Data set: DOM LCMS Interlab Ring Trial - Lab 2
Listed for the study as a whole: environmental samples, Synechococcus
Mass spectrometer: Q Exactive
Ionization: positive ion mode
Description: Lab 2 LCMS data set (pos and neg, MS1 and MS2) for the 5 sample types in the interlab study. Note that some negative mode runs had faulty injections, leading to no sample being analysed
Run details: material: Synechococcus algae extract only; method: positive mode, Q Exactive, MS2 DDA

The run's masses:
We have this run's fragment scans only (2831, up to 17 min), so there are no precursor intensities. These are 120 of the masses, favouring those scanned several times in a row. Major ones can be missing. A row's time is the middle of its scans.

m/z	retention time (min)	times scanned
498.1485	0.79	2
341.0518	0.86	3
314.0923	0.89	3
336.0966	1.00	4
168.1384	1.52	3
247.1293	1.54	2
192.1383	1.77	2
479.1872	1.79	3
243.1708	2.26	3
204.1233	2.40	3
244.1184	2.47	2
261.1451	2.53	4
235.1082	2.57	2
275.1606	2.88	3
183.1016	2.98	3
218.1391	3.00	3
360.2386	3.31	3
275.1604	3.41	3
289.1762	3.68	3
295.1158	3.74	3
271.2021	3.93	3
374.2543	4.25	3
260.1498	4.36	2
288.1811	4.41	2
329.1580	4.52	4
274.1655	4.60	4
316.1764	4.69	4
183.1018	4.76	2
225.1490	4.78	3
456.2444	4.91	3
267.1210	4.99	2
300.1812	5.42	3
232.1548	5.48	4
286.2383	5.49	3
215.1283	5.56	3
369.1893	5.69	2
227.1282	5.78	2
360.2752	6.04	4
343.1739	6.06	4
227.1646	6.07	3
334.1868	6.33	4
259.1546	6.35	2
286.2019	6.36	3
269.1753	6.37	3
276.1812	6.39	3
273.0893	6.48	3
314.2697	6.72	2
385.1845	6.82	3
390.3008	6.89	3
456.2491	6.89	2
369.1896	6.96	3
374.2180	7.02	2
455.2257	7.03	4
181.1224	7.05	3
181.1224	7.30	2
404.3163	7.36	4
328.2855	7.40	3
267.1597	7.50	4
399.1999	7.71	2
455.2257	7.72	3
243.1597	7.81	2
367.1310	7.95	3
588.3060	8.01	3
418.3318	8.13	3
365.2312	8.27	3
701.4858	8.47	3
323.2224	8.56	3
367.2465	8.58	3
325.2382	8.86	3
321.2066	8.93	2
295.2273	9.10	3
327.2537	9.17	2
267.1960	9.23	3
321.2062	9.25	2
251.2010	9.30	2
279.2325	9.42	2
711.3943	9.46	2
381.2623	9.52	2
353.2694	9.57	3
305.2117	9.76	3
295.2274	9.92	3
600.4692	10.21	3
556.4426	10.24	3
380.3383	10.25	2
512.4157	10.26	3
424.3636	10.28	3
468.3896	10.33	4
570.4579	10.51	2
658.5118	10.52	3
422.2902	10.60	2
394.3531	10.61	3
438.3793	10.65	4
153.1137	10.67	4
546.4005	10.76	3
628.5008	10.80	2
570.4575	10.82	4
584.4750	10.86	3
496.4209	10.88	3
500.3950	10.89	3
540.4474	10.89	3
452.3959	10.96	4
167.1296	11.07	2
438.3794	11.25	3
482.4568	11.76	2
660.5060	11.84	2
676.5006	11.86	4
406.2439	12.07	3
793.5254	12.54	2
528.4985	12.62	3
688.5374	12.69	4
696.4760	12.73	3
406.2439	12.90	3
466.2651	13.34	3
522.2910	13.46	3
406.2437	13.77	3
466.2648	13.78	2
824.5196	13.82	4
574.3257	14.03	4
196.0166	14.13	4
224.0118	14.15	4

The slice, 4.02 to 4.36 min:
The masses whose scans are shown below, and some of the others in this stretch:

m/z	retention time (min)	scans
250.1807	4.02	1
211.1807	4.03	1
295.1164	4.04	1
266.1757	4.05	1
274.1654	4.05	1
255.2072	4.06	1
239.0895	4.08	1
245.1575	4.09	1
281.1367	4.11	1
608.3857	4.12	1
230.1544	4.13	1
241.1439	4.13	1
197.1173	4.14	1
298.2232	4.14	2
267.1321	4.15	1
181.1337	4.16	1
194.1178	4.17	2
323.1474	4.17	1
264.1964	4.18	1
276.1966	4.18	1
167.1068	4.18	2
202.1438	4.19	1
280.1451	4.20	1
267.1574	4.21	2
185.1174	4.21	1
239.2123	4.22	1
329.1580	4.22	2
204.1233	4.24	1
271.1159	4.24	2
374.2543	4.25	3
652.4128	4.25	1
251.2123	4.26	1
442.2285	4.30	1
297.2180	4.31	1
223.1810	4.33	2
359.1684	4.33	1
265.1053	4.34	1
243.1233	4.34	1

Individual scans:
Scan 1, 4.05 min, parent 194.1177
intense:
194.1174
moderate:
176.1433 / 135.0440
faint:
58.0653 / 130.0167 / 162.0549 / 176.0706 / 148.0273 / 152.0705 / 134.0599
Ion C11H16NO2+, likely [M+H]+ of C11H15NO2; structure open.

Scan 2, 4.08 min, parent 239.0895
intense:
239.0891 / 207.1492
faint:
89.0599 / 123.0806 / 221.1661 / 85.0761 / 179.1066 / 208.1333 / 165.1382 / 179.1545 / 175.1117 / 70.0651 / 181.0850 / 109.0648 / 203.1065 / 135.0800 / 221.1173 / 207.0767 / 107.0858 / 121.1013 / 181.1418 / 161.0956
Ion formula probably C10H16NaO5+. This spectrum alone may not be enough to confirm it.

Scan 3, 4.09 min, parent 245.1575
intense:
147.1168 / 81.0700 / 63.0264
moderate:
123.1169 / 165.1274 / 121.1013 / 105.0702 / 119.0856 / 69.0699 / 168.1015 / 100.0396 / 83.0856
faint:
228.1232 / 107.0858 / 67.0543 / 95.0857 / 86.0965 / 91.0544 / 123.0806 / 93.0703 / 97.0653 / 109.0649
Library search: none. No confident formula. Small ions: 123.1169 C9H15+, 97.0653 C6H9O+, 95.0857 C7H11+, 86.0965 C5H12N+, 83.0856 C6H11+, 81.0700 C6H9+, 69.0699 C5H9+, 67.0543 C5H7+.

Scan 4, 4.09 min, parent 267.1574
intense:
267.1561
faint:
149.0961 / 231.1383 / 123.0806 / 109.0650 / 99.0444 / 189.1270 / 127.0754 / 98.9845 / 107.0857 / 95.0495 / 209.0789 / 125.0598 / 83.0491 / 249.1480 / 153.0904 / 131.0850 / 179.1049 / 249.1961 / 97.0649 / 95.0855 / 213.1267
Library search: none. No confident formula. Small ions: 149.0961 C10H13O+, 127.0754 C7H11O2+, 125.0598 C7H9O2+, 109.0650 C7H9O+, 107.0857 C8H11+, 99.0444 C5H7O2+, 97.0649 C6H9O+, 95.0855 C7H11+, 95.0495 C6H7O+, 83.0491 C5H7O+.

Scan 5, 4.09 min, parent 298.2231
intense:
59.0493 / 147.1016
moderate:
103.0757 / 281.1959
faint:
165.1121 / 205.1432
Ion C13H32NO6+, likely [M+NH4]+ of C13H28O6; structure open. Likely class: Organooxygen compounds.
Peaks:
  m/z 281.1959 C13H29O6+ loss of NH3
  m/z 205.1432 C10H21O4+
  m/z 165.1121 C7H17O4+
  m/z 147.1016 C7H15O3+
  m/z 103.0757 C5H11O2+
  m/z 59.0493 C3H7O+
Possible structures for C13H28O6 [M+NH4]+ (probability):
  9% COCCOCCCOCCOCCOCCOC (in silico)
  3% OCCCOCCCOCCCOCCOCCO (in silico)
  88% other

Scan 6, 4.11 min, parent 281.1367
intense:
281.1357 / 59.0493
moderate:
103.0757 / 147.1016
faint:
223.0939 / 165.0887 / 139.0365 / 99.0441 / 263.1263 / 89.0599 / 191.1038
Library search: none. No confident formula. Small ions: 147.1016 C7H15O3+, 103.0757 C5H11O2+, 99.0441 C5H7O2+, 59.0493 C3H7O+.

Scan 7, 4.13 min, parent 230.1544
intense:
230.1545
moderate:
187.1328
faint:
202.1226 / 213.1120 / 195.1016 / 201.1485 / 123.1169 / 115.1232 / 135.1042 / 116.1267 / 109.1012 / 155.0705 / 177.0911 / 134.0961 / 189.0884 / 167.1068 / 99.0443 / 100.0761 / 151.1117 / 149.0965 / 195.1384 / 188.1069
Ion formula probably C15H20NO+.

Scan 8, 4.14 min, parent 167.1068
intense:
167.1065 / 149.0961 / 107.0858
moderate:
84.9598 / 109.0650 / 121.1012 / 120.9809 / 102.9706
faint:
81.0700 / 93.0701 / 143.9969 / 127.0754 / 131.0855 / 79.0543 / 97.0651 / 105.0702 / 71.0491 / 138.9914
Composition C10H15O2+; not identified further. May be an in-source fragment.
Peaks:
  m/z 167.1065 precursor
  m/z 149.0961 C10H13O+ loss of H2O
  m/z 131.0855 C10H11+ loss of 2 H2O
  m/z 127.0754 C7H11O2+ loss of C3H4
  m/z 109.0650 C7H9O+ loss of C3H6O
  m/z 107.0858 C8H11+ loss of C2H4O2
  m/z 105.0702 C8H9+ loss of C2H6O2
  m/z 97.0651 C6H9O+ loss of C4H6O
  m/z 93.0701 C7H9+ loss of C3H6O2
  m/z 81.0700 C6H9+ loss of C4H6O2
  m/z 79.0543 C6H7+ loss of C4H8O2
  m/z 71.0491 C4H7O+ loss of C6H8O

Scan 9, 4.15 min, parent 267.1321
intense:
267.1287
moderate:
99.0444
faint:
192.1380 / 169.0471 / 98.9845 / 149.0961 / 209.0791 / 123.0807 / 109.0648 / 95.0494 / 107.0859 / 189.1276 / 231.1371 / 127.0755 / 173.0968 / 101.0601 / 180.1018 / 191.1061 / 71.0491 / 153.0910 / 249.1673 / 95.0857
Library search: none. No confident formula. Small ions: 149.0961 C10H13O+, 127.0755 C7H11O2+, 109.0648 C7H9O+, 107.0859 C8H11+, 101.0601 C5H9O2+, 99.0444 C5H7O2+, 95.0857 C7H11+, 95.0494 C6H7O+, 71.0491 C4H7O+.

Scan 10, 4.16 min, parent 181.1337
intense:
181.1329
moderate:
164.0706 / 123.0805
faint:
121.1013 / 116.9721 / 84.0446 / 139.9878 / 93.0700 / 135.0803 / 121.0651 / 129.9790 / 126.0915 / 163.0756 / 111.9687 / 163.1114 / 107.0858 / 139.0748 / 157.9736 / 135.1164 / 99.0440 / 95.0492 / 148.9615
Ion formula probably C10H17N2O+.
Peaks:
  m/z 181.1329 precursor
  m/z 135.0803 C9H11O+ loss of CH6N2
  m/z 126.0915 C7H12NO+ loss of C3H5N
  m/z 121.0651 C8H9O+ loss of C2H8N2
  m/z 107.0858 C8H11+ loss of C2H6N2O
  m/z 95.0492 C6H7O+ loss of C4H10N2
  m/z 93.0700 C7H9+ loss of C3H8N2O
  m/z 84.0446 C4H6NO+ loss of C6H11N

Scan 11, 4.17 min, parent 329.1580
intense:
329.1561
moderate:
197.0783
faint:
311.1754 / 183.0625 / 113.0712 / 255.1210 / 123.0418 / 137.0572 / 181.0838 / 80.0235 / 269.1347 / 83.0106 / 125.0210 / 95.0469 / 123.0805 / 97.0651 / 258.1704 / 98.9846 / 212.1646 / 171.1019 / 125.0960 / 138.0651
Ion formula probably C14H26NaO7+. Another ion of the same compound would help confirm this.
Peaks:
  m/z 329.1561 precursor
  m/z 255.1210 C11H20NaO5+ loss of C3H6O2
  m/z 197.0783 C8H14NaO4+
  m/z 183.0625 C7H12NaO4+
  m/z 181.0838 C8H14NaO3+
  m/z 171.1019 C9H15O3+
  m/z 137.0572 C6H10NaO2+
  m/z 125.0210 C4H6NaO3+
  m/z 123.0418 C5H8NaO2+
  m/z 97.0651 C6H9O+
  m/z 95.0469 C4H8NaO+
  m/z 83.0106 C2H4NaO2+

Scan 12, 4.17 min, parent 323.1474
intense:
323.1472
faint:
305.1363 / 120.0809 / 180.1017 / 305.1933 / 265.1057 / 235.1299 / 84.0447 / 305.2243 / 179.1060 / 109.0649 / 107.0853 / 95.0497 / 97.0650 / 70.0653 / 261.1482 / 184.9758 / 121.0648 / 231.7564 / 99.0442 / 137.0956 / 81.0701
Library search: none. No confident formula. Mass differences fit H2O to 305.1363. Small ions: 121.0648 C8H9O+, 120.0809 C8H10N+, 109.0649 C7H9O+, 107.0853 C8H11+, 99.0442 C5H7O2+, 97.0650 C6H9O+, 95.0497 C6H7O+, 84.0447 C4H6NO+, 70.0653 C4H8N+. Possible markers: 120.0809 (phenylalanine immonium).

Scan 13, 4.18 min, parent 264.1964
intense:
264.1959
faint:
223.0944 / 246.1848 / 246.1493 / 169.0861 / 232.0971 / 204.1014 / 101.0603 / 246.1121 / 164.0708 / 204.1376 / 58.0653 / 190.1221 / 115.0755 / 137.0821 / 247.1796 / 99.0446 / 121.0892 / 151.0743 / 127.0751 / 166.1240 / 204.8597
Ion formula probably C16H26NO2+.

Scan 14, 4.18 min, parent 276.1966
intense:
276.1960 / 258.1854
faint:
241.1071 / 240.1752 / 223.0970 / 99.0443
Ion C17H26NO2+, likely [M+H]+ of C17H25NO2; structure open.
Peaks:
  m/z 276.1960 precursor
  m/z 258.1854 C17H24NO+ loss of H2O
  m/z 240.1752 C17H22N+ loss of 2 H2O
  m/z 99.0443 C5H7O2+

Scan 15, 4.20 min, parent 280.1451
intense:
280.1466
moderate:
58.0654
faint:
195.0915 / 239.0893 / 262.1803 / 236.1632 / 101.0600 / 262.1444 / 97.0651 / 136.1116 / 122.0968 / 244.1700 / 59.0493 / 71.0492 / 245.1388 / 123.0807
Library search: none. No confident formula. Small ions: 136.1116 C9H14N+, 122.0968 C8H12N+, 97.0651 C6H9O+, 58.0654 C3H8N+.

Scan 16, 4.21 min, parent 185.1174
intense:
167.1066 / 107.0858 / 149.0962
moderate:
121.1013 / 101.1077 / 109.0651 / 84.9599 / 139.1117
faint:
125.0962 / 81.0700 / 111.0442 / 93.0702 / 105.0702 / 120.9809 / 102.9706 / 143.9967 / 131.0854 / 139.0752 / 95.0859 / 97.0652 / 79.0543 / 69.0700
Composition C10H17O3+; not identified further.
Peaks:
  m/z 167.1066 C10H15O2+ loss of H2O
  m/z 149.0962 C10H13O+ loss of 2 H2O
  m/z 139.1117 C9H15O+ loss of CH2O2
  m/z 139.0752 C8H11O2+ loss of C2H6O
  m/z 131.0854 C10H11+ loss of 3 H2O
  m/z 111.0442 C6H7O2+ loss of C4H10O
  m/z 109.0651 C7H9O+ loss of C3H8O2
  m/z 107.0858 C8H11+ loss of C2H6O3
  m/z 105.0702 C8H9+
  m/z 97.0652 C6H9O+ loss of C4H8O2
  m/z 95.0859 C7H11+ loss of C3H6O3
  m/z 93.0702 C7H9+ loss of C3H8O3
  m/z 81.0700 C6H9+
  m/z 79.0543 C6H7+
  m/z 69.0700 C5H9+

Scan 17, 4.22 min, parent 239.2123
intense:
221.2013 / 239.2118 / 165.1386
Ion C14H27N2O+, likely [M+H]+ of C14H26N2O; structure open.
Peaks:
  m/z 239.2118 precursor
  m/z 221.2013 C14H25N2+ loss of H2O
  m/z 165.1386 C10H17N2+ loss of C4H10O

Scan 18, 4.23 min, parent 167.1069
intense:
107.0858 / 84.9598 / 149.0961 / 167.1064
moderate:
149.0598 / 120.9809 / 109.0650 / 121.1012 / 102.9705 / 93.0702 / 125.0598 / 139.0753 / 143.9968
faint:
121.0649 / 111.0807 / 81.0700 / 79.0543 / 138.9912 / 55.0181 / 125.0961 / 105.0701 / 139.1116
Composition C10H15O2+; not identified further. May be an in-source fragment.
Peaks:
  m/z 167.1064 precursor
  m/z 149.0961 C10H13O+ loss of H2O
  m/z 139.1116 C9H15O+ loss of CO
  m/z 139.0753 C8H11O2+ loss of C2H4
  m/z 125.0598 C7H9O2+ loss of C3H6
  m/z 121.0649 C8H9O+ loss of C2H6O
  m/z 111.0807 C7H11O+ loss of C3H4O
  m/z 109.0650 C7H9O+ loss of C3H6O
  m/z 107.0858 C8H11+ loss of C2H4O2
  m/z 105.0701 C8H9+ loss of C2H6O2
  m/z 93.0702 C7H9+ loss of C3H6O2
  m/z 81.0700 C6H9+ loss of C4H6O2
  m/z 79.0543 C6H7+ loss of C4H8O2
  m/z 55.0181 C3H3O+

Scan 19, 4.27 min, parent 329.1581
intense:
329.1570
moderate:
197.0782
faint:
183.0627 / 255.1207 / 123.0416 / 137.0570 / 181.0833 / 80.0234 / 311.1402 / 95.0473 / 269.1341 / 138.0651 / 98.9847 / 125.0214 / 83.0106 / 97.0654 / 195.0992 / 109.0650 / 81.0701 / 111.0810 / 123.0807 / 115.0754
Ion C14H26NaO7+, likely [M+Na]+ of C14H26O7; structure open.
Peaks:
  m/z 329.1570 precursor
  m/z 255.1207 C11H20NaO5+ loss of C3H6O2
  m/z 197.0782 C8H14NaO4+
  m/z 195.0992 C9H16NaO3+
  m/z 183.0627 C7H12NaO4+
  m/z 181.0833 C8H14NaO3+
  m/z 137.0570 C6H10NaO2+
  m/z 125.0214 C4H6NaO3+
  m/z 123.0416 C5H8NaO2+
  m/z 115.0754 C6H11O2+
  m/z 111.0810 C7H11O+
  m/z 109.0650 C7H9O+
  m/z 97.0654 C6H9O+
  m/z 95.0473 C4H8NaO+
  m/z 83.0106 C2H4NaO2+
  m/z 81.0701 C6H9+

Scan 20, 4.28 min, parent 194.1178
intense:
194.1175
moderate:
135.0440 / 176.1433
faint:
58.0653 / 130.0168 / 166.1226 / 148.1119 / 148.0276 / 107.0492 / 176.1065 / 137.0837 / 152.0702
Ion C11H16NO2+, likely [M+H]+ of C11H15NO2; structure open.
Peaks:
  m/z 194.1175 precursor
  m/z 176.1065 C11H14NO+ loss of H2O
  m/z 166.1226 C10H16NO+ loss of CO
  m/z 152.0702 C8H10NO2+ loss of C3H6
  m/z 148.1119 C10H14N+ loss of CH2O2
  m/z 135.0440 C8H7O2+ loss of C3H9N
  m/z 107.0492 C7H7O+ loss of C4H9NO
  m/z 58.0653 C3H8N+

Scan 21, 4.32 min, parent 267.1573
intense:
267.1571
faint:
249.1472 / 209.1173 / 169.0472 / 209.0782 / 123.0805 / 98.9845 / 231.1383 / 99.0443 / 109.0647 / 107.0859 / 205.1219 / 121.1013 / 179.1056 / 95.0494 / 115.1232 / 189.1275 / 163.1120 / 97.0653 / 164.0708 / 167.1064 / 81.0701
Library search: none. No confident formula. Mass differences fit H2O to 249.1472. Small ions: 115.1232 C6H15N2+, 109.0647 C7H9O+, 99.0443 C5H7O2+, 97.0653 C6H9O+, 81.0701 C6H9+.

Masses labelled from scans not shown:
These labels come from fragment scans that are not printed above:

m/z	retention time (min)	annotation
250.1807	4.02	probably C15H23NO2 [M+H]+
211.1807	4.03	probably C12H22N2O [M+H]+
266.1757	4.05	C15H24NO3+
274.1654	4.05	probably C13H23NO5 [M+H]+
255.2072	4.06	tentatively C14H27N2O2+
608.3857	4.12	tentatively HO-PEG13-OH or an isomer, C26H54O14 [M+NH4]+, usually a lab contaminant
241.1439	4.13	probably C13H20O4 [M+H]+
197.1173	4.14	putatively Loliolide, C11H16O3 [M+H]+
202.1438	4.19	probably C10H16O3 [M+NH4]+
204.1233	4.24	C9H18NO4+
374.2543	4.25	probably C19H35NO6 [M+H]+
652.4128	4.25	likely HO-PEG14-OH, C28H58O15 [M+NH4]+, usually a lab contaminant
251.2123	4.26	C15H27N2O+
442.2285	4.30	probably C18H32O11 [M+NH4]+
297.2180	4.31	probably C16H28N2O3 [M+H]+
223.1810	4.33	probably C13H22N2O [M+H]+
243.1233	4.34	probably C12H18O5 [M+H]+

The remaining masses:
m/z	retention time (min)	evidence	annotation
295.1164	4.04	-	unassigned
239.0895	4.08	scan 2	tentatively C10H16NaO5+
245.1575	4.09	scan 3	unassigned
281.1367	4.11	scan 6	unassigned
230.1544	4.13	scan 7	tentatively C15H20NO+
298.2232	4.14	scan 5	probably C13H28O6 [M+NH4]+
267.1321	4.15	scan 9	unassigned
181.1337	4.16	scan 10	tentatively C10H17N2O+
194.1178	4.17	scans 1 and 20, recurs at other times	probably C11H15NO2 [M+H]+ (perhaps background, or a peak's tail)
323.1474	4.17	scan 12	unassigned
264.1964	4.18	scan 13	tentatively C16H26NO2+
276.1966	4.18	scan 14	probably C17H25NO2 [M+H]+
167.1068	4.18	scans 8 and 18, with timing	probably [M+H-H2O]+ of the molecule that gives 202.1438 (C10H16O3)
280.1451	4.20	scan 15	unassigned
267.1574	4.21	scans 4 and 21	unassigned
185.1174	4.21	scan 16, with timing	probably [M+H]+ of the molecule that gives 202.1438 (C10H16O3)
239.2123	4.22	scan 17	probably C14H26N2O [M+H]+
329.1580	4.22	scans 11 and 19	probably C14H26O7 [M+Na]+
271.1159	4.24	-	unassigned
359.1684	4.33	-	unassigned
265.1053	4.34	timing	probably [M+Na]+ of the molecule that gives 243.1233 (C12H18O5)

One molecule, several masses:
- At 4.19 min, 3 masses probably come from one molecule, C10H16O3: 202.1438 [M+NH4]+, 185.1174 [M+H]+ and 167.1068 [M+H-H2O]+.
- At 4.34 min, 2 masses probably come from one molecule, C12H18O5: 243.1233 [M+H]+ and 265.1053 [M+Na]+.